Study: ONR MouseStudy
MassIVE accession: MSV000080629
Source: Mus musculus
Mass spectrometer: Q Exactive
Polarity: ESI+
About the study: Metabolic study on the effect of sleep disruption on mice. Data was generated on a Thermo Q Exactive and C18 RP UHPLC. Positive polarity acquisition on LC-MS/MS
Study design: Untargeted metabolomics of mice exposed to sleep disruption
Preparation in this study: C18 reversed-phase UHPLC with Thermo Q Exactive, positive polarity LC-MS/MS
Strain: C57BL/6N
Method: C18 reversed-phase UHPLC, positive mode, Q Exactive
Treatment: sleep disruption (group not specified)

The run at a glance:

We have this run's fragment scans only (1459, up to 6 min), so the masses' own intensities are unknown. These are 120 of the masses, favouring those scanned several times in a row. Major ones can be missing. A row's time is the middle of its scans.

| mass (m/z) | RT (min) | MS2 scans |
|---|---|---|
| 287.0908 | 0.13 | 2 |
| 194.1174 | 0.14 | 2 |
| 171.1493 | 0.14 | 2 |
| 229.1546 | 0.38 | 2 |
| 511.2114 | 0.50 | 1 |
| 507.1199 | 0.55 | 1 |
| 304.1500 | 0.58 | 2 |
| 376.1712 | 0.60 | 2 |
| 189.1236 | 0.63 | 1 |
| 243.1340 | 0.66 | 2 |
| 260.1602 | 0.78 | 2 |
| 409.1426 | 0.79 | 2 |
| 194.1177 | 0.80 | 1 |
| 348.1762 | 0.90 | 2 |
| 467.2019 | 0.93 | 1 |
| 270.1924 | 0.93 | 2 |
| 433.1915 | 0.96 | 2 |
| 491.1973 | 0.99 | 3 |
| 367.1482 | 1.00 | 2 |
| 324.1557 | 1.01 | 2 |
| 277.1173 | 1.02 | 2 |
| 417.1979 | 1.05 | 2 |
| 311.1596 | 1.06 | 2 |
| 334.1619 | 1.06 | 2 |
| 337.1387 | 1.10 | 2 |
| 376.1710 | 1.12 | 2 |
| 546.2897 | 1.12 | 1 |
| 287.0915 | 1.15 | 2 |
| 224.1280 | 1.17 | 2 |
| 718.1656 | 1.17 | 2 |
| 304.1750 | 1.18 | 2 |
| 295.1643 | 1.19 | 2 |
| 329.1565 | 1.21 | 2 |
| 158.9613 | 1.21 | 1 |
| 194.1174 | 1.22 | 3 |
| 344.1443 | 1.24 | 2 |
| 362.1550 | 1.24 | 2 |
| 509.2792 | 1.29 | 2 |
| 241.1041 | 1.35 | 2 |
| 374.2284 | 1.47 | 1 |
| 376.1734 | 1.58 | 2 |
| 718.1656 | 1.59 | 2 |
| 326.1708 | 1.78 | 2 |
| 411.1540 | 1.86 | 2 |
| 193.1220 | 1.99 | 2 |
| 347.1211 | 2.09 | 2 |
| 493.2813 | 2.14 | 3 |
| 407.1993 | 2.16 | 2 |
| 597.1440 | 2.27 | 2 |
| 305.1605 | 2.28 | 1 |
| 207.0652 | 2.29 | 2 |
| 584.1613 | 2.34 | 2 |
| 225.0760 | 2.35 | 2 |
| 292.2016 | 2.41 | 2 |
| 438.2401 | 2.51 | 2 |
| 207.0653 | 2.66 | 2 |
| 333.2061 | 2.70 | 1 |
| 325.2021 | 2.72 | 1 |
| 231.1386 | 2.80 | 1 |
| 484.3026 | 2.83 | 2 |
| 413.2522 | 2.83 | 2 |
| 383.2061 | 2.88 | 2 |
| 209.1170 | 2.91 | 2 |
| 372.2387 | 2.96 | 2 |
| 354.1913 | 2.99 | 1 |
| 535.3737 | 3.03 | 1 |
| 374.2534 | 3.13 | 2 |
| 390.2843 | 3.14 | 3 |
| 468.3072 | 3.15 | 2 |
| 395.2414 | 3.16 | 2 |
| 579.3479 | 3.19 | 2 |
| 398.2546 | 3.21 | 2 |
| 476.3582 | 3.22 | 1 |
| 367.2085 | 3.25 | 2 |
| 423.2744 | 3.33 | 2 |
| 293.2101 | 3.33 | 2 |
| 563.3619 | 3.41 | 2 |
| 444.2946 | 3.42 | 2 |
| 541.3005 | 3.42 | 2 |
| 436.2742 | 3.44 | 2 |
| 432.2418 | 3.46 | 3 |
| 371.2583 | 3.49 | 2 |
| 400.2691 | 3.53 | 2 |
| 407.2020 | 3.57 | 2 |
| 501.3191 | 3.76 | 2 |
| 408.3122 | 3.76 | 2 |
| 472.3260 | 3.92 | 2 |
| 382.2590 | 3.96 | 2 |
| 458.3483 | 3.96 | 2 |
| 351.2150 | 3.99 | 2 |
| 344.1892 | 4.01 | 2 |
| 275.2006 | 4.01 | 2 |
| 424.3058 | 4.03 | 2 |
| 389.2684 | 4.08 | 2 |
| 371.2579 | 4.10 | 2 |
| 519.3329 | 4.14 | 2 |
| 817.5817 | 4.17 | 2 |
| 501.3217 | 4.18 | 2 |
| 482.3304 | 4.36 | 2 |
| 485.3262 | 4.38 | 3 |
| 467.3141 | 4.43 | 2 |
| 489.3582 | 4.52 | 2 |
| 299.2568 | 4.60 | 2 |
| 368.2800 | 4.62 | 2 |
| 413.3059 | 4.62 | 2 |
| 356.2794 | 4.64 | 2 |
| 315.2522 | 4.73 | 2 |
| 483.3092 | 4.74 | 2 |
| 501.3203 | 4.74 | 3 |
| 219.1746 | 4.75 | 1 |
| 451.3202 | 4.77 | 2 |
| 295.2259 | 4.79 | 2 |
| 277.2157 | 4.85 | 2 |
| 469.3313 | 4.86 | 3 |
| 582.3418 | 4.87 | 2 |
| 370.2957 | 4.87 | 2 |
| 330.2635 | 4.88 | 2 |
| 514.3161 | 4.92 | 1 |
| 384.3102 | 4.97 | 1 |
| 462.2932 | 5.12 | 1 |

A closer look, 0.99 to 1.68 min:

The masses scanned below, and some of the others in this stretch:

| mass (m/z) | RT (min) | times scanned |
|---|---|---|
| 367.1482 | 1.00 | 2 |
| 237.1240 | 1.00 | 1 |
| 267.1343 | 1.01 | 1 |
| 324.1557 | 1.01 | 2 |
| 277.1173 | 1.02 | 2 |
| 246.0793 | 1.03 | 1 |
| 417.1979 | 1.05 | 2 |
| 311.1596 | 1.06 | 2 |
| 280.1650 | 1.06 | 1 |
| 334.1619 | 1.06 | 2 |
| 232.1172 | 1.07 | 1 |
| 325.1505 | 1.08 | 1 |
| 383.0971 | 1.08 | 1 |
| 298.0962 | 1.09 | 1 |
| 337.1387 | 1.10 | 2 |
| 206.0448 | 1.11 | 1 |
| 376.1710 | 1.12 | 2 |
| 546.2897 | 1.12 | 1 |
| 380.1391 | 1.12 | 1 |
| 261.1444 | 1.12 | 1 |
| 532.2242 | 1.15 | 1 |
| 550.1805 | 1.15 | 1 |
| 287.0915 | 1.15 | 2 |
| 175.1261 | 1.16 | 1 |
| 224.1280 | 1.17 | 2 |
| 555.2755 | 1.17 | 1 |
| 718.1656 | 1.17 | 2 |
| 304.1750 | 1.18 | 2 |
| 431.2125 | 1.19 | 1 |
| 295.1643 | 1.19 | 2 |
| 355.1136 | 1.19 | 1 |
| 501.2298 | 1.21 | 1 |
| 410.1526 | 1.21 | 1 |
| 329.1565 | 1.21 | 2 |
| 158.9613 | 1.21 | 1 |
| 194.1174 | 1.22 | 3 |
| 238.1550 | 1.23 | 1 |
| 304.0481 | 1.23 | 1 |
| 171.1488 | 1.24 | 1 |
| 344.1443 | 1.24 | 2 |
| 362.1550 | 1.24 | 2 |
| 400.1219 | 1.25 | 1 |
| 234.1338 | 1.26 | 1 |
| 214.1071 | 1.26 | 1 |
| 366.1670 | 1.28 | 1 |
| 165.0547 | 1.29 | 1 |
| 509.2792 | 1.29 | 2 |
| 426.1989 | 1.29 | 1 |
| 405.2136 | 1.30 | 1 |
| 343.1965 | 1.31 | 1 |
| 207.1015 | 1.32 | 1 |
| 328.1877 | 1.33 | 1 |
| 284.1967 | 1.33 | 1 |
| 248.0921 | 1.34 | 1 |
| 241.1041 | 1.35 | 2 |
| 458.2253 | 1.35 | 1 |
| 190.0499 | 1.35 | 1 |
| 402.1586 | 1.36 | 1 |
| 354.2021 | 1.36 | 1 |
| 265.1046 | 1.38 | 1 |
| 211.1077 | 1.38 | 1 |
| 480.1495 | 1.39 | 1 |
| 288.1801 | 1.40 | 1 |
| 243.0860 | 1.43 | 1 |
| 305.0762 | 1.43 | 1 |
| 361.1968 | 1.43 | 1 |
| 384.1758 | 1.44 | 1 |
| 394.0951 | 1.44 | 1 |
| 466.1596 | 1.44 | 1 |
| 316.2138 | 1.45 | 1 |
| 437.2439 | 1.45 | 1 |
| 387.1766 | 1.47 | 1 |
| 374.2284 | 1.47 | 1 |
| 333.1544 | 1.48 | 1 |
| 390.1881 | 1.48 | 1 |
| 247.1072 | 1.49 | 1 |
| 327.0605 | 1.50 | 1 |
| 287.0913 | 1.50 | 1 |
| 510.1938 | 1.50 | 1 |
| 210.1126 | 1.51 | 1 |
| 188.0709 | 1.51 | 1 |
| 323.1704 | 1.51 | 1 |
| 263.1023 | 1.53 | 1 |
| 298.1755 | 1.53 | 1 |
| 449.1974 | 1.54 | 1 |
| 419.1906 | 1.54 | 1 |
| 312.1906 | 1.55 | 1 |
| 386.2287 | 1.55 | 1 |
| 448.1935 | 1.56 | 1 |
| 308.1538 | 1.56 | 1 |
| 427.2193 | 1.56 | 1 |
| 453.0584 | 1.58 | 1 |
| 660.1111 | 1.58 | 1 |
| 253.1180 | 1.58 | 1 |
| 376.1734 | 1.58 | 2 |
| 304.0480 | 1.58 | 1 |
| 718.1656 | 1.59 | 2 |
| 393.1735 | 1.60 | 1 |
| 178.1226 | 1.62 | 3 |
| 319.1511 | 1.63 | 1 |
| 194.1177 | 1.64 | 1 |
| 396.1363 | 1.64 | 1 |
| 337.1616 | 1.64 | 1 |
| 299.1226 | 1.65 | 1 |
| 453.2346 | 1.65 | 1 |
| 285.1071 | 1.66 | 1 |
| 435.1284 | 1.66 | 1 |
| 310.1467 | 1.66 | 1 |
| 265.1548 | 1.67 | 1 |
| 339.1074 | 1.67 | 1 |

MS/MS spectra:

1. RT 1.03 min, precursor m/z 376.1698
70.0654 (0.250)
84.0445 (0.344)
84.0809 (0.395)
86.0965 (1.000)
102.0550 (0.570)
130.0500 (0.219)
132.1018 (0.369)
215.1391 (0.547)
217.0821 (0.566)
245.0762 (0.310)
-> Ion C15H26N3O8+, likely [M+H]+ of C15H25N3O8; structure open. Estimated probability 0.96.
Fragment ions: 245.0762 = C9H13N2O6+; 217.0821 = C8H13N2O5+; 215.1391 = C10H19N2O3+; 132.1018 = C6H14NO2+; 130.0500 = C5H8NO3+; 102.0550 = C4H8NO2+; 86.0965 = C5H12N+; 84.0809 = C5H10N+; 84.0445 = C4H6NO+; 70.0654 = C4H8N+

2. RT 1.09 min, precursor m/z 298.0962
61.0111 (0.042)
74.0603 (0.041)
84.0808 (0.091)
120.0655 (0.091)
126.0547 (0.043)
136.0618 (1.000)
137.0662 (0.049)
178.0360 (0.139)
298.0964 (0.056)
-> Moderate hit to 5'-methylthioadenosine, CSCC1OC(n2cnc3c(N)ncnc32)C(O)C1O; C11H15N5O3S as [M+H]+. The formula is firmer than the structure.
Fragment ions: 298.0964 = C11H16N5O3S+ precursor; 136.0618 = C5H6N5+; 61.0111 = C2H5S+

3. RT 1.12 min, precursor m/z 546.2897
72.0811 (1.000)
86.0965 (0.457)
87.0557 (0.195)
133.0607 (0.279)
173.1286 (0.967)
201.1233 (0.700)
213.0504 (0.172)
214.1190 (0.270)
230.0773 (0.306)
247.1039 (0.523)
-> Ion C22H40N7O9+, likely [M+H]+ of C22H39N7O9; structure open. Estimated probability 0.92.
Fragment ions: 247.1039 = C8H15N4O5+; 214.1190 = C9H16N3O3+; 213.0504 = C8H9N2O5+; 201.1233 = C9H17N2O3+; 173.1286 = C8H17N2O2+; 133.0607 = C4H9N2O3+; 87.0557 = C3H7N2O+; 86.0965 = C5H12N+; 72.0811 = C4H10N+

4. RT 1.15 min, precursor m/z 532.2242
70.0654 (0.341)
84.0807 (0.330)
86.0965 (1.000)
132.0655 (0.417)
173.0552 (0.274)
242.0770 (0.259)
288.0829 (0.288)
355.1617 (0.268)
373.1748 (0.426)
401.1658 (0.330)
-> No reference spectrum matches. No formula scored well. Fragments with one fitting formula: 173.0552 C6H9N2O4+, 132.0655 C5H10NO3+, 86.0965 C5H12N+, 84.0807 C5H10N+, 70.0654 C4H8N+.

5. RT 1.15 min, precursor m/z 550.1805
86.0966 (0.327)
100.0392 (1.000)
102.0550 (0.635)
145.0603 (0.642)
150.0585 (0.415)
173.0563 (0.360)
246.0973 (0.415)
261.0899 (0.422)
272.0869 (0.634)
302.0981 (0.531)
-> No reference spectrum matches. No formula scored well. Fragments with one fitting formula: 145.0603 C5H9N2O3+, 102.0550 C4H8NO2+, 100.0392 C4H6NO2+, 86.0966 C5H12N+.

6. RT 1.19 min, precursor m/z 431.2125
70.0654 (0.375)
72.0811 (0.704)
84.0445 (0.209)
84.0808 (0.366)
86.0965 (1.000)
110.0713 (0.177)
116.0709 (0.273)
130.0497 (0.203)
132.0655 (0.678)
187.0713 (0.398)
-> Ion C18H31N4O8+, likely [M+H]+ of C18H30N4O8; structure open. Estimated probability 0.95.
Fragment ions: 187.0713 = C7H11N2O4+; 132.0655 = C5H10NO3+; 130.0497 = C5H8NO3+; 116.0709 = C5H10NO2+; 110.0713 = C5H8N3+; 86.0965 = C5H12N+; 84.0808 = C5H10N+; 84.0445 = C4H6NO+; 72.0811 = C4H10N+; 70.0654 = C4H8N+

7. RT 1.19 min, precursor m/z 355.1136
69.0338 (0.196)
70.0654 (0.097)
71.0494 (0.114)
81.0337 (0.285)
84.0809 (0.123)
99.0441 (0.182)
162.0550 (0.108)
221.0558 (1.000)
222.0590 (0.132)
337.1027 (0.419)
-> Ion C15H19N2O8+, likely [M+H]+ of C15H18N2O8; structure open. Estimated probability 0.93.
Fragment ions: 337.1027 = C15H17N2O7+ (loss of H2O); 221.0558 = C10H9N2O4+; 162.0550 = C9H8NO2+; 99.0441 = C5H7O2+; 84.0809 = C5H10N+; 81.0337 = C5H5O+; 71.0494 = C4H7O+; 70.0654 = C4H8N+; 69.0338 = C4H5O+

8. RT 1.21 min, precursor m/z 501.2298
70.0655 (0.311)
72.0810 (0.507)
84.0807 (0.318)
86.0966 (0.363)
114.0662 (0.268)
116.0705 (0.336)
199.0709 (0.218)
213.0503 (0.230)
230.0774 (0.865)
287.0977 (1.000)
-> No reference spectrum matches. No formula scored well. Fragments with one fitting formula: 116.0705 C5H10NO2+, 86.0966 C5H12N+, 84.0807 C5H10N+, 72.0810 C4H10N+, 70.0655 C4H8N+.

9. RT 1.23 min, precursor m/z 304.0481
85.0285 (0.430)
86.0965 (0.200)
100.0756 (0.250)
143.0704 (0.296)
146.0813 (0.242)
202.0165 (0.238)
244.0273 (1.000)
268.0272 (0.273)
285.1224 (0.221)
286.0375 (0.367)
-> Best ion formula, uncertain: C11H14NO7S+. Estimated probability 0.74.
Fragment ions: 286.0375 = C11H12NO6S+ (loss of H2O); 268.0272 = C11H10NO5S+ (loss of 2 H2O); 244.0273 = C9H10NO5S+ (loss of C2H4O2); 202.0165 = C7H8NO4S+; 143.0704 = C7H11O3+; 100.0756 = C5H10NO+; 85.0285 = C4H5O2+

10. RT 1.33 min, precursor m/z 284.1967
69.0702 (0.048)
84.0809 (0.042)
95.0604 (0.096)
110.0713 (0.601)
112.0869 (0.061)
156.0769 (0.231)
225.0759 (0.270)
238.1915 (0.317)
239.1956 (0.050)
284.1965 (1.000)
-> Ion C14H26N3O3+, likely [M+H]+ of C14H25N3O3; structure open. Estimated probability 0.91.
Chance of each structure for C14H25N3O3 [M+H]+: CCCCCCCC(O)NC(Cc1cnc[nH]1)C(=O)O (in silico), p=13%; none of these, p=87%
Fragment ions: 284.1965 = C14H26N3O3+ precursor; 238.1915 = C13H24N3O+ (loss of CH2O2); 156.0769 = C6H10N3O2+; 112.0869 = C5H10N3+; 110.0713 = C5H8N3+; 95.0604 = C5H7N2+; 84.0809 = C5H10N+; 69.0702 = C5H9+

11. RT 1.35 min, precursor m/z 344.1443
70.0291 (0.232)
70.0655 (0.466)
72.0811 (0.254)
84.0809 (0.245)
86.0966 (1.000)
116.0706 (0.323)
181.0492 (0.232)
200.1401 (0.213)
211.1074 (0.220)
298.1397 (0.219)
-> Composition C14H22N3O7+; not identified further. This ion alone may not settle the call. Estimated probability 0.93.
Fragment ions: 298.1397 = C13H20N3O5+ (loss of CH2O2); 211.1074 = C10H15N2O3+; 200.1401 = C9H18N3O2+; 181.0492 = C9H9O4+; 116.0706 = C5H10NO2+; 86.0966 = C5H12N+; 84.0809 = C5H10N+; 72.0811 = C4H10N+; 70.0655 = C4H8N+; 70.0291 = C3H4NO+

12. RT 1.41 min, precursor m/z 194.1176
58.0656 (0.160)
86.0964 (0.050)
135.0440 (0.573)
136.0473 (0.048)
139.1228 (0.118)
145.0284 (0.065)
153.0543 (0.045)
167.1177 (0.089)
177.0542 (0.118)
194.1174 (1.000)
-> Ion C11H16NO2+, likely [M+H]+ of C11H15NO2; structure open. Estimated probability 0.86.
Fragment ions: 194.1174 = C11H16NO2+ precursor; 135.0440 = C8H7O2+ (loss of C3H9N); 86.0964 = C5H12N+; 58.0656 = C3H8N+

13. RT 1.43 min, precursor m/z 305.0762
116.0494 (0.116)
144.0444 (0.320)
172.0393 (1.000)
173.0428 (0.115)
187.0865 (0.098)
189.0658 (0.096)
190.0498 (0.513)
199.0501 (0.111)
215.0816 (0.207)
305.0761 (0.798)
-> Tentatively 2-(2-oxo-1,2-dihydroquinoline-4-carboxamido)succinic acid, O=C(O)CC(NC(=O)c1cc(O)nc2ccccc12)C(=O)O or a related isomer (C14H12N2O6, [M+H]+). Estimated probability 0.51.
Chance of each structure for C14H12N2O6 [M+H]+: 2-(2-oxo-1,2-dihydroquinoline-4-carboxamido)succinic acid, O=C(O)CC(NC(=O)c1cc(O)nc2ccccc12)C(=O)O, p=30%; none of these, p=70%
Fragment ions: 305.0761 = C14H13N2O6+ precursor; 215.0816 = C12H11N2O2+ (loss of C2H2O4); 199.0501 = C11H7N2O2+; 190.0498 = C10H8NO3+; 189.0658 = C10H9N2O2+; 187.0865 = C11H11N2O+; 172.0393 = C10H6NO2+; 144.0444 = C9H6NO+; 116.0494 = C8H6N+

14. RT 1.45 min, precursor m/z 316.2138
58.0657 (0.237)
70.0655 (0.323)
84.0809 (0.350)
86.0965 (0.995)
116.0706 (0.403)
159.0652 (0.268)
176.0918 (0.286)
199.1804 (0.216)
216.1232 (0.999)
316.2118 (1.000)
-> Best ion formula, uncertain: C16H30NO5+. A better scan would help confirm this. Estimated probability 0.67.
Chance of each structure for C16H29NO5 [M+H]+: COC(=O)CCC(=O)OCCN1C(C)(C)CC(O)CC1(C)C, p=24%; C=C(CC(=O)OC)OOCCN1C(C)(C)CC(O)CC1(C)C, p=17%; COC(=O)CCC(=O)OCCN1C(C)(C)CCC(O)C1(C)C, p=5%; none of these, p=54%
Fragment ions: 316.2118 = C16H30NO5+ precursor; 216.1232 = C10H18NO4+; 176.0918 = C7H14NO4+; 159.0652 = C7H11O4+; 116.0706 = C5H10NO2+; 86.0965 = C5H12N+; 84.0809 = C5H10N+; 70.0655 = C4H8N+; 58.0657 = C3H8N+

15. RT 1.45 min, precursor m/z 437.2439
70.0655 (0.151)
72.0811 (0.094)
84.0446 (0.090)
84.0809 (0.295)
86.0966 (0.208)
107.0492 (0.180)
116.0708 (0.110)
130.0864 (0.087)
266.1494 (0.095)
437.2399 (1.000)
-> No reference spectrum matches. Formula candidates: C26H33N2O4+ 0.42. Fragments with one fitting formula: 116.0708 C5H10NO2+, 86.0966 C5H12N+, 84.0809 C5H10N+, 84.0446 C4H6NO+, 72.0811 C4H10N+, 70.0655 C4H8N+.

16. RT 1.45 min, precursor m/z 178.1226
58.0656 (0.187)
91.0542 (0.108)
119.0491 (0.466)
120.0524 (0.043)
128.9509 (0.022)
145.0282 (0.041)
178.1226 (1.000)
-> Composition C11H16NO+; not identified further. A better scan would help confirm this. Estimated probability 0.98.
Chance of each structure for C11H16NO [M]+: (2-formylphenyl)methyl-trimethylazanium, C[N+](C)(C)Cc1ccccc1C=O, p=34%; (3-formylphenyl)methyl-trimethylazanium, C[N+](C)(C)Cc1cccc(C=O)c1, p=17%; trimethyl(phenacyl)azanium, C[N+](C)(C)CC(=O)c1ccccc1, p=7%; (4-formylphenyl)methyl-trimethylazanium, C[N+](C)(C)Cc1ccc(C=O)cc1, p=5%; none of these, p=37%
Fragment ions: 178.1226 = C11H16NO+ precursor; 119.0491 = C8H7O+ (loss of C3H9N); 91.0542 = C7H7+ (loss of C4H9NO); 58.0656 = C3H8N+

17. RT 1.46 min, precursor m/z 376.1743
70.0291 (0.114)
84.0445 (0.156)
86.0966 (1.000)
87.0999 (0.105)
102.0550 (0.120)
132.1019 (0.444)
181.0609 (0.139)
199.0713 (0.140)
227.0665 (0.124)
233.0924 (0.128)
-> Tentatively Glu-Asp-Ile, CCC(C)C(NC(=O)C(CC(=O)O)NC(=O)C(N)CCC(=O)O)C(=O)O or a related isomer (C15H25N3O8, [M+H]+). Estimated probability 0.51.
Chance of each structure for C15H25N3O8 [M+H]+: Glu-Asp-Ile, CCC(C)C(NC(=O)C(CC(=O)O)NC(=O)C(N)CCC(=O)O)C(=O)O, p=27%; Glu-Asp-Leu, CC(C)CC(NC(=O)C(CC(=O)O)NC(=O)C(N)CCC(=O)O)C(=O)O, p=8%; none of these, p=65%
Fragment ions: 233.0924 = C12H13N2O3+; 227.0665 = C9H11N2O5+; 199.0713 = C8H11N2O4+; 181.0609 = C8H9N2O3+; 132.1019 = C6H14NO2+; 102.0550 = C4H8NO2+; 86.0966 = C5H12N+; 84.0445 = C4H6NO+; 70.0291 = C3H4NO+

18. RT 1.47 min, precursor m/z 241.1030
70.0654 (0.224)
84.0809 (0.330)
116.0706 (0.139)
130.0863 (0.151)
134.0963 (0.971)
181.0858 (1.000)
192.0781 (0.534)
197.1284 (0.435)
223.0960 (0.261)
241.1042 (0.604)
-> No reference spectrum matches. No formula scored well.

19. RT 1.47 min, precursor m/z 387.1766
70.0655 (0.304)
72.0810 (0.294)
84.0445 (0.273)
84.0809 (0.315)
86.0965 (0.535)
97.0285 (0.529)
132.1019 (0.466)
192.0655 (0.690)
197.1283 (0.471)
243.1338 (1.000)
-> Best ion formula, uncertain: C17H27N2O8+. Estimated probability 0.64.
Fragment ions: 243.1338 = C11H19N2O4+; 197.1283 = C10H17N2O2+; 192.0655 = C10H10NO3+; 132.1019 = C6H14NO2+; 97.0285 = C5H5O2+; 86.0965 = C5H12N+; 84.0809 = C5H10N+; 84.0445 = C4H6NO+; 72.0810 = C4H10N+; 70.0655 = C4H8N+

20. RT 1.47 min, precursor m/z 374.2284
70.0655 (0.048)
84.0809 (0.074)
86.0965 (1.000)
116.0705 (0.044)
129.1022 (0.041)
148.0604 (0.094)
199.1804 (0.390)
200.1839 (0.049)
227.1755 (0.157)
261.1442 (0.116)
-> Tentatively Ile-Ile-Glu, CCC(C)C(N)C(=O)NC(C(=O)NC(CCC(=O)O)C(=O)O)C(C)CC or a related isomer (C17H31N3O6, [M+H]+). Estimated probability 0.51.
Chance of each structure for C17H31N3O6 [M+H]+: Ile-Ile-Glu, CCC(C)C(N)C(=O)NC(C(=O)NC(CCC(=O)O)C(=O)O)C(C)CC, p=16%; Leu-Leu-Glu, CC(C)CC(N)C(=O)NC(CC(C)C)C(=O)NC(CCC(=O)O)C(=O)O, p=10%; Ile-Leu-Glu, CCC(C)C(N)C(=O)NC(CC(C)C)C(=O)NC(CCC(=O)O)C(=O)O, p=7%; Leu-Ile-Glu, CCC(C)C(NC(=O)C(N)CC(C)C)C(=O)NC(CCC(=O)O)C(=O)O, p=5%; none of these, p=62%
Fragment ions: 261.1442 = C11H21N2O5+; 227.1755 = C12H23N2O2+; 199.1804 = C11H23N2O+; 148.0604 = C5H10NO4+; 129.1022 = C6H13N2O+; 116.0705 = C5H10NO2+; 86.0965 = C5H12N+; 84.0809 = C5H10N+; 70.0655 = C4H8N+

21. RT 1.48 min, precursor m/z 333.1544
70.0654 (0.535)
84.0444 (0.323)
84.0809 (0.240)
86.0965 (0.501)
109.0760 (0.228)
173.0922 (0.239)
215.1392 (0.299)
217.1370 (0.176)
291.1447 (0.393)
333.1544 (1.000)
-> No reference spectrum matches. No formula scored well. Neutral losses: C2H2O to 291.1447. Fragments with one fitting formula: 109.0760 C6H9N2+, 86.0965 C5H12N+, 84.0809 C5H10N+, 84.0444 C4H6NO+, 70.0654 C4H8N+.

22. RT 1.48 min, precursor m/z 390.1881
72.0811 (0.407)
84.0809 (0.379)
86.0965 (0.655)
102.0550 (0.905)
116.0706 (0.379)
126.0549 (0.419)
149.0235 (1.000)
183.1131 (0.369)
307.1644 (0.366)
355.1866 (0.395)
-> Tentatively Leu-Glu-Glu, CC(C)CC(N)C(=O)NC(CCC(=O)O)C(=O)NC(CCC(=O)O)C(=O)O or a related isomer (C16H27N3O8, [M+H]+). Estimated probability 0.51.
Chance of each structure for C16H27N3O8 [M+H]+: Leu-Glu-Glu, CC(C)CC(N)C(=O)NC(CCC(=O)O)C(=O)NC(CCC(=O)O)C(=O)O, p=10%; Glu-Leu-Glu, CC(C)CC(NC(=O)C(N)CCC(=O)O)C(=O)NC(CCC(=O)O)C(=O)O, p=3%; Ile-Glu-Glu, CCC(C)C(N)C(=O)NC(CCC(=O)O)C(=O)NC(CCC(=O)O)C(=O)O, p=3%; none of these, p=84%
Fragment ions: 183.1131 = C9H15N2O2+; 149.0235 = C8H5O3+; 126.0549 = C6H8NO2+; 116.0706 = C5H10NO2+; 102.0550 = C4H8NO2+; 86.0965 = C5H12N+; 84.0809 = C5H10N+; 72.0811 = C4H10N+

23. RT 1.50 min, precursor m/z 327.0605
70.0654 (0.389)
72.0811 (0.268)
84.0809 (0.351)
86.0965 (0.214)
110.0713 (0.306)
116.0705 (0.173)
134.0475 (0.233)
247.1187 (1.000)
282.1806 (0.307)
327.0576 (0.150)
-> Elutes with scan 13, and together they fit one molecule, C14H12N2O6, as [M+H]+ there and [M+Na]+ here. From this scan alone: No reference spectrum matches. No formula scored well. Fragments with one fitting formula: 116.0705 C5H10NO2+, 86.0965 C5H12N+, 84.0809 C5H10N+, 72.0811 C4H10N+, 70.0654 C4H8N+.

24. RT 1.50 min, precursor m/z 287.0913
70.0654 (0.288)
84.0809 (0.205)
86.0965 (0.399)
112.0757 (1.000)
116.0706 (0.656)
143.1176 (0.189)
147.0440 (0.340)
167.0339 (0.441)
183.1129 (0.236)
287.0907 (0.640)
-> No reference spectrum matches. No formula scored well. Fragments with one fitting formula: 116.0706 C5H10NO2+, 86.0965 C5H12N+, 84.0809 C5H10N+, 70.0654 C4H8N+.

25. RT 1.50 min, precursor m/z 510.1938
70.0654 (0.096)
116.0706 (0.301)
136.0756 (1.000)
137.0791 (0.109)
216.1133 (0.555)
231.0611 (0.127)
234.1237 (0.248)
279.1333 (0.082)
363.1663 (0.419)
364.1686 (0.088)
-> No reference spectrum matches. No formula scored well. Fragments with one fitting formula: 116.0706 C5H10NO2+, 70.0654 C4H8N+.

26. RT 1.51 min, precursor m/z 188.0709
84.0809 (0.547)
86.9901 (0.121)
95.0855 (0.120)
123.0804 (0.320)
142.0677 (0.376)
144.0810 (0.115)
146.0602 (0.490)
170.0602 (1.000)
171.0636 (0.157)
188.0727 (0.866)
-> Ion C8H14NO2S+, likely [M+H]+ of C8H13NO2S; structure open. Estimated probability 0.83.
Fragment ions: 188.0727 = C8H14NO2S+ precursor; 142.0677 = C7H12NS+ (loss of CH2O2); 123.0804 = C8H11O+ (loss of H3NOS); 95.0855 = C7H11+ (loss of CH3NO2S); 86.9901 = C3H3OS+; 84.0809 = C5H10N+

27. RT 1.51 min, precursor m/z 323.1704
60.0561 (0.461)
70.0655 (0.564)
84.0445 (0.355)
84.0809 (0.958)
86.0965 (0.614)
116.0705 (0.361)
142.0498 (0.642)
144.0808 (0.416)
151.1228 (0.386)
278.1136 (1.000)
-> Ion C15H23N4O4+, likely [M+H]+ of C15H22N4O4; structure open. A better scan would help confirm this. Estimated probability 0.78.
Fragment ions: 278.1136 = C13H16N3O4+ (loss of C2H7N); 151.1228 = C9H15N2+; 144.0808 = C10H10N+; 142.0498 = C6H8NO3+; 116.0705 = C5H10NO2+; 86.0965 = C5H12N+; 84.0809 = C5H10N+; 84.0445 = C4H6NO+; 70.0655 = C4H8N+

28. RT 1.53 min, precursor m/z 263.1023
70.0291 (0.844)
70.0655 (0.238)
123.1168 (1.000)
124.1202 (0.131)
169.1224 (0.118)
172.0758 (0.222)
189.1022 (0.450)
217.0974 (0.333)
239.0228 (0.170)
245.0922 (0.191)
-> Best ion formula, uncertain: C13H15N2O4+. Estimated probability 0.71.
Fragment ions: 245.0922 = C13H13N2O3+ (loss of H2O); 217.0974 = C12H13N2O2+ (loss of CH2O2); 189.1022 = C11H13N2O+ (loss of C2H2O3); 172.0758 = C11H10NO+ (loss of C2H5NO3); 70.0655 = C4H8N+; 70.0291 = C3H4NO+

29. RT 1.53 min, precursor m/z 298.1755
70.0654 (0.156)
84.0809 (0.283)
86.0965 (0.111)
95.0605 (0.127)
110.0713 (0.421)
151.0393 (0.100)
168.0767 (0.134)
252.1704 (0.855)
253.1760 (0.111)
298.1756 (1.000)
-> Ion C14H24N3O4+, likely [M+H]+ of C14H23N3O4; structure open. Estimated probability 0.70. Class: Carboxylic acids and derivatives.
Chance of each structure for C14H23N3O4 [M+H]+: CCCCCCC(NC(Cc1cnc[nH]1)C(=O)O)C(=O)O, p=4%; CCCCCCC(O)C(=O)NC(Cc1cnc[nH]1)C(=O)O (in silico), p=3%; CCCCCC(O)CC(=O)NC(Cc1cnc[nH]1)C(=O)O (in silico), p=3%; none of these, p=90%
Fragment ions: 298.1756 = C14H24N3O4+ precursor; 252.1704 = C13H22N3O2+ (loss of CH2O2); 168.0767 = C7H10N3O2+; 151.0393 = C8H7O3+; 110.0713 = C5H8N3+; 95.0605 = C5H7N2+; 86.0965 = C5H12N+; 84.0809 = C5H10N+; 70.0654 = C4H8N+

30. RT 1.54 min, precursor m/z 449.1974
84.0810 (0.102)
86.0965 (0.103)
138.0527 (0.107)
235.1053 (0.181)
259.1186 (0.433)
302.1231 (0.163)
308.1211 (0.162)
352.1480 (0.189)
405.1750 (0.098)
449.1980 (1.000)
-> Ion C19H26N7O6+, likely [M+H]+ of C19H25N7O6; structure open. Estimated probability 0.85. Class: Carboxylic acids and derivatives. The selected precursor is its M+1 isotope peak.

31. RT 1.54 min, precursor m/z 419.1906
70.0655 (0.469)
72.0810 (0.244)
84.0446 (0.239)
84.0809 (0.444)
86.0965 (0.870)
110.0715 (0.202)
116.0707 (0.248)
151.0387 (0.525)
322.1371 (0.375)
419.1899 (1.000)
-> Ion C18H28N4NaO6+, likely [M+Na]+ of C18H28N4O6; structure open. Estimated probability 0.90.
Fragment ions: 419.1899 = C18H28N4NaO6+ precursor; 322.1371 = C13H21N3NaO5+ (loss of C5H7NO); 151.0387 = C8H7O3+; 116.0707 = C5H10NO2+; 110.0715 = C5H8N3+; 86.0965 = C5H12N+; 84.0809 = C5H10N+; 84.0446 = C4H6NO+; 72.0810 = C4H10N+; 70.0655 = C4H8N+

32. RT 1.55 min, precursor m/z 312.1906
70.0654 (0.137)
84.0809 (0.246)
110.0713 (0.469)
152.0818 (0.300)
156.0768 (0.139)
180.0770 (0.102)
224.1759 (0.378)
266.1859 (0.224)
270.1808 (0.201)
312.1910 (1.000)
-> Best ion formula, uncertain: C15H26N3O4+. Estimated probability 0.53.
Fragment ions: 312.1910 = C15H26N3O4+ precursor; 270.1808 = C13H24N3O3+ (loss of C2H2O); 266.1859 = C14H24N3O2+ (loss of CH2O2); 224.1759 = C12H22N3O+ (loss of C3H4O3); 180.0770 = C8H10N3O2+; 156.0768 = C6H10N3O2+; 152.0818 = C7H10N3O+; 110.0713 = C5H8N3+; 84.0809 = C5H10N+; 70.0654 = C4H8N+

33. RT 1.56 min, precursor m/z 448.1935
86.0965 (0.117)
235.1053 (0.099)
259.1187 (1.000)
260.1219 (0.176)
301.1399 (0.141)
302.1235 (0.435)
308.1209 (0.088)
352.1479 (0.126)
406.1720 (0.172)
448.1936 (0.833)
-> [M+H]+ of C19H25N7O6; best candidate, uncertain: NC1=NC2NCC(CNc3ccc(C(=O)NC(CCC(=O)O)C(=O)O)cc3)NC2C(=O)N1. Estimated probability 0.56. Class: Carboxylic acids and derivatives.
Chance of each structure for C19H25N7O6 [M+H]+: NC1=NC2NCC(CNc3ccc(C(=O)NC(CCC(=O)O)C(=O)O)cc3)NC2C(=O)N1, p=56%; none of these, p=44%
Fragment ions: 448.1936 = C19H26N7O6+ precursor; 406.1720 = C18H24N5O6+ (loss of CH2N2); 352.1479 = C14H20N6O5+•; 302.1235 = C14H16N5O3+; 86.0965 = C5H12N+

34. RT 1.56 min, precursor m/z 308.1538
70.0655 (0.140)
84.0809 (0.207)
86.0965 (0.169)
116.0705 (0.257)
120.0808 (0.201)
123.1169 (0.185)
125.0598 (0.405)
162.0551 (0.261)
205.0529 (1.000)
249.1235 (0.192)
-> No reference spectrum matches. No formula scored well. Fragments with one fitting formula: 123.1169 C9H15+, 120.0808 C8H10N+, 116.0705 C5H10NO2+, 86.0965 C5H12N+, 84.0809 C5H10N+, 70.0655 C4H8N+.

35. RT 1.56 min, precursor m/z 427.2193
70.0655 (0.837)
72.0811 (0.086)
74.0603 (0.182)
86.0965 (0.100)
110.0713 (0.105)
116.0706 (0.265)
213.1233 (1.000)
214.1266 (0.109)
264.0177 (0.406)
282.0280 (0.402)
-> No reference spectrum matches. No formula scored well. Fragments with one fitting formula: 116.0706 C5H10NO2+, 86.0965 C5H12N+, 74.0603 C3H8NO+, 72.0811 C4H10N+, 70.0655 C4H8N+.

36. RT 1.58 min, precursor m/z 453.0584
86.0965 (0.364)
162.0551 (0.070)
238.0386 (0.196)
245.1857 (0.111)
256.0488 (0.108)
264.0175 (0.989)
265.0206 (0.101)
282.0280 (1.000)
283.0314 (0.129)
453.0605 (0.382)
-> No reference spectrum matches. Formula candidates: C18H17N2O10S+ 0.11. Fragments with one fitting formula: 86.0965 C5H12N+.

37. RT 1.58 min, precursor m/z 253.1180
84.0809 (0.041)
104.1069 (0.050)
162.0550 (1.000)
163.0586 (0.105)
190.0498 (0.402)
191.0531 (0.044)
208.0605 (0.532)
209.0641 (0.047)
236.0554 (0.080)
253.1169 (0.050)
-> Ion C12H17N2O4+, likely [M+NH4]+ of C12H13NO4; structure open. Estimated probability 0.86.
Fragment ions: 253.1169 = C12H17N2O4+ precursor; 208.0605 = C10H10NO4+ (loss of C2H7N); 190.0498 = C10H8NO3+; 162.0550 = C9H8NO2+ (loss of C3H9NO2); 84.0809 = C5H10N+

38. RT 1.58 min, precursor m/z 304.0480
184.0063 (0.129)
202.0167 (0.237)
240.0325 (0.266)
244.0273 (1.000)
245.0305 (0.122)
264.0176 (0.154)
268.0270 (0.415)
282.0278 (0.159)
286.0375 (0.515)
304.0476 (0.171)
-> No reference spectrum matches. Formula candidates: C11H14NO7S+ 0.56. The first would be C11H13NO7S as [M+H]+. Assuming C11H14NO7S+: peaks explained: 286.0375 C11H12NO6S+, 268.0270 C11H10NO5S+, 264.0176 C8H10NO7S+, 244.0273 C9H10NO5S+, 240.0325 C10H10NO4S+, 202.0167 C7H8NO4S+, 184.0063 C7H6NO3S+. Neutral losses: H2O to 286.0375, 2 H2O to 268.0270, C2H4O2 to 244.0273, CH2O2 + H2O to 240.0325.

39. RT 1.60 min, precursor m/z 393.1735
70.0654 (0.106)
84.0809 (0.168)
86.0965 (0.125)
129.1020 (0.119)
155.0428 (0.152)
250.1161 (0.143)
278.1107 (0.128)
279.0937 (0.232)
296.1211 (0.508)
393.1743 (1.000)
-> Ion C16H26N4NaO6+, likely [M+Na]+ of C16H26N4O6; structure open. Estimated probability 0.99.
Fragment ions: 393.1743 = C16H26N4NaO6+ precursor; 296.1211 = C11H19N3NaO5+ (loss of C5H7NO); 279.0937 = C11H16N2NaO5+; 278.1107 = C11H17N3NaO4+; 250.1161 = C10H17N3NaO3+; 155.0428 = C4H8N2NaO3+; 129.1020 = C6H13N2O+; 86.0965 = C5H12N+; 84.0809 = C5H10N+; 70.0654 = C4H8N+

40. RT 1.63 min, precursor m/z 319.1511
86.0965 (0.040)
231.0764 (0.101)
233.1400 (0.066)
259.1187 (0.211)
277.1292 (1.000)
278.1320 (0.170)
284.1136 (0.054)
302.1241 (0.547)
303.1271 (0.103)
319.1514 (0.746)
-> Best ion formula, uncertain: C14H19N6O3+. A better scan would help confirm this. Estimated probability 0.75.
Fragment ions: 319.1514 = C14H19N6O3+ precursor; 302.1241 = C14H16N5O3+ (loss of NH3); 284.1136 = C14H14N5O2+ (loss of H2O + NH3); 277.1292 = C13H17N4O3+ (loss of CH2N2); 259.1187 = C13H15N4O2+ (loss of CH4N2O); 233.1400 = C12H17N4O+ (loss of C2H2N2O2); 231.0764 = C12H11N2O3+ (loss of C2H8N4); 86.0965 = C5H12N+

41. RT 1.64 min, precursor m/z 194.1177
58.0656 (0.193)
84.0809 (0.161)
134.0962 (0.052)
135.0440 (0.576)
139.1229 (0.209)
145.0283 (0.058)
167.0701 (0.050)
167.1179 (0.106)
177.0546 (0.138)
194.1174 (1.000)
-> Ion C11H16NO2+, likely [M+H]+ of C11H15NO2; structure open. Estimated probability 0.83.
Fragment ions: 194.1174 = C11H16NO2+ precursor; 135.0440 = C8H7O2+ (loss of C3H9N); 134.0962 = C9H12N+ (loss of C2H4O2); 84.0809 = C5H10N+; 58.0656 = C3H8N+

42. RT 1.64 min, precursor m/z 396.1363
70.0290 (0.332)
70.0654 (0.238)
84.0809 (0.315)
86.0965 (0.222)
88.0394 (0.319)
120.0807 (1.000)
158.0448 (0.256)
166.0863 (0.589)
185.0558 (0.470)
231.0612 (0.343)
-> Ion C17H22N3O8+, likely [M+H]+ of C17H21N3O8; structure open. Estimated probability 0.97.
Chance of each structure for C17H21N3O8 [M+H]+: NC(CC(=O)NC(CC(=O)O)C(=O)NC(Cc1ccccc1)C(=O)O)C(=O)O, p=20%; Asp-Asp-Phe, NC(CC(=O)O)C(=O)NC(CC(=O)O)C(=O)NC(Cc1ccccc1)C(=O)O, p=16%; none of these, p=64%
Fragment ions: 231.0612 = C8H11N2O6+; 185.0558 = C7H9N2O4+; 166.0863 = C9H12NO2+; 158.0448 = C6H8NO4+; 120.0807 = C8H10N+; 88.0394 = C3H6NO2+; 86.0965 = C5H12N+; 84.0809 = C5H10N+; 70.0654 = C4H8N+; 70.0290 = C3H4NO+

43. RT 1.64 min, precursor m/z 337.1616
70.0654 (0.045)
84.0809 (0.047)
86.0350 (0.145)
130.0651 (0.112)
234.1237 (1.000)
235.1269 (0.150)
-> Best ion formula, uncertain: C14H21N6O4+. This ion alone may not settle the call. Estimated probability 0.64.
Fragment ions: 234.1237 = C12H16N3O2+; 130.0651 = C9H8N+; 84.0809 = C5H10N+; 70.0654 = C4H8N+

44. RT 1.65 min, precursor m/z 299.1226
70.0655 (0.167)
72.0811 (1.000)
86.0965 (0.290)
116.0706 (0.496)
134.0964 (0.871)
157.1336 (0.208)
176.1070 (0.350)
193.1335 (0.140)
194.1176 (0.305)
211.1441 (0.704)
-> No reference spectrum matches. Formula candidates: C13H19N2O6+ 0.16. Fragments with one fitting formula: 134.0964 C9H12N+, 116.0706 C5H10NO2+, 86.0965 C5H12N+, 72.0811 C4H10N+, 70.0655 C4H8N+.

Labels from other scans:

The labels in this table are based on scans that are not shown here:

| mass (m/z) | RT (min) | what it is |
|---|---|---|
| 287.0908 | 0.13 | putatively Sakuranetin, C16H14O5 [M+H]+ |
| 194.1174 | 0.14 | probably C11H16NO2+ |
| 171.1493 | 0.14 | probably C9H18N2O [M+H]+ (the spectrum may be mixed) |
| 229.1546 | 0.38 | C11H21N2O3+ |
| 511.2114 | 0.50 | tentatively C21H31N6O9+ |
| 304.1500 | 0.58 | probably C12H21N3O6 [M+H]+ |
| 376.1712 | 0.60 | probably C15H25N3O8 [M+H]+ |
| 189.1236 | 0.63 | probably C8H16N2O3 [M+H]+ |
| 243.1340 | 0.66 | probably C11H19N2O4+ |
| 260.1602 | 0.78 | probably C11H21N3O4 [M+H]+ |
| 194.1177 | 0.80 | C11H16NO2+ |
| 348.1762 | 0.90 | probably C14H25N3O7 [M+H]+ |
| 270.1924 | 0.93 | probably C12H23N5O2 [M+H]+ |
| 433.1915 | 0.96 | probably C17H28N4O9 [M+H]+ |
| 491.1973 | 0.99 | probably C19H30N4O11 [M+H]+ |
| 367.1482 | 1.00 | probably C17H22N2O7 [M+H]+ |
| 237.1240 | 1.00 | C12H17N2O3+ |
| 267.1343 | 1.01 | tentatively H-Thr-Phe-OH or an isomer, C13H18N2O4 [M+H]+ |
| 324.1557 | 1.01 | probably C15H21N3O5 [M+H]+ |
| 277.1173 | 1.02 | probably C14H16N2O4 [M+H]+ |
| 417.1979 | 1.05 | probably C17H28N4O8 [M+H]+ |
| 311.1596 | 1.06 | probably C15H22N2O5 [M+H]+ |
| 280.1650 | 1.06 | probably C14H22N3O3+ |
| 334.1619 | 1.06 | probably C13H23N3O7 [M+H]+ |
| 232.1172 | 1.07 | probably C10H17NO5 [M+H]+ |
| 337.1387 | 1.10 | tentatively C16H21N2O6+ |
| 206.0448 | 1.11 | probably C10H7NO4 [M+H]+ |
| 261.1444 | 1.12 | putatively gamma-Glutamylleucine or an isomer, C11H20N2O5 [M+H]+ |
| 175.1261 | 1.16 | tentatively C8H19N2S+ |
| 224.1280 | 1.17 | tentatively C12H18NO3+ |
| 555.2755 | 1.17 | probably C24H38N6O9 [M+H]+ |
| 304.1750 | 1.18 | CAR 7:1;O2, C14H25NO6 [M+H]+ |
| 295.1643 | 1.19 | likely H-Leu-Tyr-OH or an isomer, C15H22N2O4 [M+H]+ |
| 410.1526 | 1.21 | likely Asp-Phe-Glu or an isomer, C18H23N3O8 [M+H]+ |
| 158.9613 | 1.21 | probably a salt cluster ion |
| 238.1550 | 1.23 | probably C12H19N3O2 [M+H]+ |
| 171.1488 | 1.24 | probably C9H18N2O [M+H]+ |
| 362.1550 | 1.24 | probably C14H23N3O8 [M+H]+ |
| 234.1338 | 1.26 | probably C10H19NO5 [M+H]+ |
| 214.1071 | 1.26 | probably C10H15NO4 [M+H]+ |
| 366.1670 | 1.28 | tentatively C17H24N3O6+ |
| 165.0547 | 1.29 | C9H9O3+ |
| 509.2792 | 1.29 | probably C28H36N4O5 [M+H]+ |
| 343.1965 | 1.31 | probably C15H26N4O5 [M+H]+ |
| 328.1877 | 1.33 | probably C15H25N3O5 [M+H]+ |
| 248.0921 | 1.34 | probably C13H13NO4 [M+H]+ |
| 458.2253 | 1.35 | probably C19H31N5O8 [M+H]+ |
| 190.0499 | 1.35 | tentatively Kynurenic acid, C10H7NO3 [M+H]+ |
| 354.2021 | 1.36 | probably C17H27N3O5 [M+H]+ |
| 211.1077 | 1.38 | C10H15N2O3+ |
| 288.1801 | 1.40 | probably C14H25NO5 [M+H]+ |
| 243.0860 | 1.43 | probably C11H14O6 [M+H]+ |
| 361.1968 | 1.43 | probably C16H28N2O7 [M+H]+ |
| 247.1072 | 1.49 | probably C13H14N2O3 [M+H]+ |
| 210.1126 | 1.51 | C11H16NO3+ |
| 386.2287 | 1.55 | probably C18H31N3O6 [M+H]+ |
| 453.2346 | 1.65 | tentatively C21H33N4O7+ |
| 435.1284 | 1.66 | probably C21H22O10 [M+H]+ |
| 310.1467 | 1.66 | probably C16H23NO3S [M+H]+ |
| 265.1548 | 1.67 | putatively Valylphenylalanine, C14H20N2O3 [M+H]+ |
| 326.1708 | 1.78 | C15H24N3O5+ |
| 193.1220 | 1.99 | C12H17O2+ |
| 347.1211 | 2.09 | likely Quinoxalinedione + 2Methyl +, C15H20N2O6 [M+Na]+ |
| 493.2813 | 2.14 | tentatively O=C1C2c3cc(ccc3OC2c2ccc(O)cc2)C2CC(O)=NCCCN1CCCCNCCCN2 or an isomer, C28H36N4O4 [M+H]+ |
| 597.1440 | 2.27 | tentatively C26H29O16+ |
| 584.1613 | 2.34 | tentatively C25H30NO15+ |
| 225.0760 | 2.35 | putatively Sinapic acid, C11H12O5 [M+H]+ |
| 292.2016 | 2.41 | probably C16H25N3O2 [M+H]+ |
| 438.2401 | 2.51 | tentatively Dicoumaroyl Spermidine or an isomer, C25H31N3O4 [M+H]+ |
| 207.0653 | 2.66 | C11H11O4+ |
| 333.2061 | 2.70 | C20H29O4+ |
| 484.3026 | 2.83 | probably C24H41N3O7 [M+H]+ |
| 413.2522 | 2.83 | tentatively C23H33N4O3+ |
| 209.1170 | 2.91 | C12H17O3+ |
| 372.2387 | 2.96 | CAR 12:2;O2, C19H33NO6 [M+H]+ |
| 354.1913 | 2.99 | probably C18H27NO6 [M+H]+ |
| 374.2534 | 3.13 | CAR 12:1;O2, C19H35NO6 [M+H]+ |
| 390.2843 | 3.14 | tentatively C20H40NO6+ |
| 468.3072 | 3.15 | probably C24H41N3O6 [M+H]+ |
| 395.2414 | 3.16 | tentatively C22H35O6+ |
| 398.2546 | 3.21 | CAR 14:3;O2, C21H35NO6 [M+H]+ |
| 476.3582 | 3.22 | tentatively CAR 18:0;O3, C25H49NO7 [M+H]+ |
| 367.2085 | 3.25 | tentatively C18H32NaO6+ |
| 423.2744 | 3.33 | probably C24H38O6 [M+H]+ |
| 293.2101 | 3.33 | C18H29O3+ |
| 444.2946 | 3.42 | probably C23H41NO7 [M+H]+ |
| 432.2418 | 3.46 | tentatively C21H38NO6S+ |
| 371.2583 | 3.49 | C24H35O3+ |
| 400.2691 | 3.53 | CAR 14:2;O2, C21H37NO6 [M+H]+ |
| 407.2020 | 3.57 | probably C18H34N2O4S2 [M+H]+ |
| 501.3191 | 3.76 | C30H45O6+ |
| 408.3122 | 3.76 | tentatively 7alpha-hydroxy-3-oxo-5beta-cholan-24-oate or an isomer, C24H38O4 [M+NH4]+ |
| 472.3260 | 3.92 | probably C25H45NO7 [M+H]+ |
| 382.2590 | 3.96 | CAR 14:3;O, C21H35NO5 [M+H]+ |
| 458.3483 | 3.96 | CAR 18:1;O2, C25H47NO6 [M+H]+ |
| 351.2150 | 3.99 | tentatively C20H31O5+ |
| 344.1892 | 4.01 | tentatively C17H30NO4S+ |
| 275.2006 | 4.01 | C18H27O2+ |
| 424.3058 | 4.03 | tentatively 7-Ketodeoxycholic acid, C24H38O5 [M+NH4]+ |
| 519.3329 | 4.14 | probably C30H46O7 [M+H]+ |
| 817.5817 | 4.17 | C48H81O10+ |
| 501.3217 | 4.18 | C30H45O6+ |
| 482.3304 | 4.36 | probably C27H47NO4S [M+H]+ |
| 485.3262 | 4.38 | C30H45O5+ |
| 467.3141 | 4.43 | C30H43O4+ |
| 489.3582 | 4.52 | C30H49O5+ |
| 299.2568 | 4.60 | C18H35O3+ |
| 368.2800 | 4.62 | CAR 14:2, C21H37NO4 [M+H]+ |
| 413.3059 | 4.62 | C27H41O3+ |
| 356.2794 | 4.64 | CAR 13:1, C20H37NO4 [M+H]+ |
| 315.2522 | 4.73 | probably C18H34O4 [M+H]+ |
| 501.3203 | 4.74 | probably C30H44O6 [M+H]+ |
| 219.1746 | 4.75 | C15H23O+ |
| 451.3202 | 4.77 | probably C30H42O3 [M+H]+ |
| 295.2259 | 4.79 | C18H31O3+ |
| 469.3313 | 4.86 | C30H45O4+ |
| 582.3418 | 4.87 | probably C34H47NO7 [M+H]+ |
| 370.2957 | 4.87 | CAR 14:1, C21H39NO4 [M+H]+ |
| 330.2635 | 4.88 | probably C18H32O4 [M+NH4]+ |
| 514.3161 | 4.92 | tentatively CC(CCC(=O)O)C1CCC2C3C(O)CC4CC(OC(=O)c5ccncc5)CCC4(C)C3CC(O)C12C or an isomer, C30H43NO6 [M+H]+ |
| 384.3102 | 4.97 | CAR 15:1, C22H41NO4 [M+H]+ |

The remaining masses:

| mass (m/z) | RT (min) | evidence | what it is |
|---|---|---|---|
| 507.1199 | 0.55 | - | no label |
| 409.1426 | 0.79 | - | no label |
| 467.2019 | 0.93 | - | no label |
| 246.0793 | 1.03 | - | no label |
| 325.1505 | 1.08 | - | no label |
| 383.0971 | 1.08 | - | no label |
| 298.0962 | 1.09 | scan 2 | tentatively 5'-methylthioadenosine or an isomer, C11H15N5O3S [M+H]+ |
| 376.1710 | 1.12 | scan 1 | probably C15H25N3O8 [M+H]+ |
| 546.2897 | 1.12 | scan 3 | probably C22H39N7O9 [M+H]+ |
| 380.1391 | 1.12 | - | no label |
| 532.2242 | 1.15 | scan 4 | no label |
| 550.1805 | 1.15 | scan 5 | no label |
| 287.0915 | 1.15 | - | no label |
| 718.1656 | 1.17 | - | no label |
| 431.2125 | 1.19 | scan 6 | probably C18H30N4O8 [M+H]+ |
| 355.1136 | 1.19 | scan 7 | probably C15H18N2O8 [M+H]+ |
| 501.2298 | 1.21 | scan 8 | no label |
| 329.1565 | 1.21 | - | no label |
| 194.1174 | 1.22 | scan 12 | probably C11H15NO2 [M+H]+ |
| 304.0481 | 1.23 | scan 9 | tentatively C11H14NO7S+ |
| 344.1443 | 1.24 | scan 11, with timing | probably [M+H-H2O]+ of the molecule that gives 362.1550 (C14H23N3O8) |
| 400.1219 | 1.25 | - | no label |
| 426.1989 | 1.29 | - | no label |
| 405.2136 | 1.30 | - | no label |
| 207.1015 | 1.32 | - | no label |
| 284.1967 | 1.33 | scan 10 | probably C14H25N3O3 [M+H]+ |
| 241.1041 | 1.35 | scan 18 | no label |
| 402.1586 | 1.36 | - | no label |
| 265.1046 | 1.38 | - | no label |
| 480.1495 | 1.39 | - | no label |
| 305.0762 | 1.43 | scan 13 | tentatively 2-(2-oxo-1,2-dihydroquinoline-4-carboxamido)succinic acid or an isomer, C14H12N2O6 [M+H]+ |
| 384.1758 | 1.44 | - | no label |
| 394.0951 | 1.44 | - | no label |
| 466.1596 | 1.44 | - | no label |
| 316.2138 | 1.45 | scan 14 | tentatively C16H30NO5+ |
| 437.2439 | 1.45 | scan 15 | no label |
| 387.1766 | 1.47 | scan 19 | tentatively C17H27N2O8+ |
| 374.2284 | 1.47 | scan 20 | tentatively Ile-Ile-Glu or an isomer, C17H31N3O6 [M+H]+ |
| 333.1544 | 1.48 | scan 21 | no label |
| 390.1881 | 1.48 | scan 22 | tentatively Leu-Glu-Glu or an isomer, C16H27N3O8 [M+H]+ |
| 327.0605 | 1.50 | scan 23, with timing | probably [M+Na]+ of the molecule that gives 305.0762 (C14H12N2O6) |
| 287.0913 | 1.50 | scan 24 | no label |
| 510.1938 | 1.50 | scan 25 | no label |
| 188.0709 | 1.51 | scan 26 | probably C8H13NO2S [M+H]+ |
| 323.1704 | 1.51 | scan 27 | probably C15H22N4O4 [M+H]+ |
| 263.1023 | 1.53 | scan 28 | tentatively C13H15N2O4+ |
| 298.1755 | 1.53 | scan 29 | probably C14H23N3O4 [M+H]+ |
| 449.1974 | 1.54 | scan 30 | perhaps an isotope peak of C19H26N7O6+ |
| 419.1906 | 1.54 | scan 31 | probably C18H28N4O6 [M+Na]+ |
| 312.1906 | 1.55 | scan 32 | tentatively C15H26N3O4+ |
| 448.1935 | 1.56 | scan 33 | tentatively NC1=NC2NCC(CNc3ccc(C(=O)NC(CCC(=O)O)C(=O)O)cc3)NC2C(=O)N1, C19H25N7O6 [M+H]+ |
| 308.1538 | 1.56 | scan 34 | no label |
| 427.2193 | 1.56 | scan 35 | no label |
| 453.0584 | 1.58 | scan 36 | no label |
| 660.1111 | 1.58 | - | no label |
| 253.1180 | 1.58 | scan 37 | probably C12H13NO4 [M+NH4]+ |
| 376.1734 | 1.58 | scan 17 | tentatively Glu-Asp-Ile or an isomer, C15H25N3O8 [M+H]+ |
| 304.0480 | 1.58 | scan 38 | no label |
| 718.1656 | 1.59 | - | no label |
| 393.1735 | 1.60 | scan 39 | probably C16H26N4O6 [M+Na]+ |
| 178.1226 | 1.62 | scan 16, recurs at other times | probably C11H16NO+ (perhaps background, or a peak's tail) |
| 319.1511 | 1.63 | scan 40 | tentatively C14H19N6O3+ |
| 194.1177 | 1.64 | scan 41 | probably C11H15NO2 [M+H]+ |
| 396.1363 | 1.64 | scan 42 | probably C17H21N3O8 [M+H]+ |
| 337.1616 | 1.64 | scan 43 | tentatively C14H21N6O4+ |
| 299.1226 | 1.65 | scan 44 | no label |
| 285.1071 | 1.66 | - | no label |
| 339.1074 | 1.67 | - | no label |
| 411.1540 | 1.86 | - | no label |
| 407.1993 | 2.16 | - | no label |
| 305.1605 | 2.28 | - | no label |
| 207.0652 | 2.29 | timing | probably [M+H-H2O]+ of the molecule that gives 225.0760 (putatively Sinapic acid) |
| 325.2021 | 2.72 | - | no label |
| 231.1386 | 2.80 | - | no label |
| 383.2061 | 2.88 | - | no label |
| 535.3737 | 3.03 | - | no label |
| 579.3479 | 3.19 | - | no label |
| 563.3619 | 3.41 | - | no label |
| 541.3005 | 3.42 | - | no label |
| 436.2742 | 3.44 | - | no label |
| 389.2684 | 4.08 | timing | probably [M+H-H2O]+ of the molecule that gives 424.3058 (tentatively 7-Ketodeoxycholic acid) |
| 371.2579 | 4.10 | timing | probably [M+H-2H2O]+ of the molecule that gives 424.3058 (tentatively 7-Ketodeoxycholic acid) |
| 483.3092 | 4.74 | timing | probably [M+H-H2O]+ of the molecule that gives 501.3203 (C30H44O6) |
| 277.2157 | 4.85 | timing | probably [M+H-2H2O]+ of the molecule that gives 330.2635 (C18H32O4) |
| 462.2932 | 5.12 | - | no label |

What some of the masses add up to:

- At 1.24 min, 2 masses probably come from one molecule, C14H23N3O8: 362.1550 [M+H]+ and 344.1443 [M+H-H2O]+.
- At 1.43 min, 2 masses probably come from one molecule, tentatively 2-(2-oxo-1,2-dihydroquinoline-4-carboxamido)succinic acid or an isomer (C14H12N2O6): 305.0762 [M+H]+ and 327.0605 [M+Na]+.
- At 2.35 min, 2 masses probably come from one molecule, putatively Sinapic acid (C11H12O5): 225.0760 [M+H]+ and 207.0652 [M+H-H2O]+.
- At 4.03 min, 3 masses probably come from one molecule, tentatively 7-Ketodeoxycholic acid (C24H38O5): 424.3058 [M+NH4]+, 389.2684 [M+H-H2O]+ and 371.2579 [M+H-2H2O]+.
- At 4.74 min, 2 masses probably come from one molecule, C30H44O6: 501.3203 [M+H]+ and 483.3092 [M+H-H2O]+.
- At 4.88 min, 2 masses probably come from one molecule, C18H32O4: 330.2635 [M+NH4]+ and 277.2157 [M+H-2H2O]+.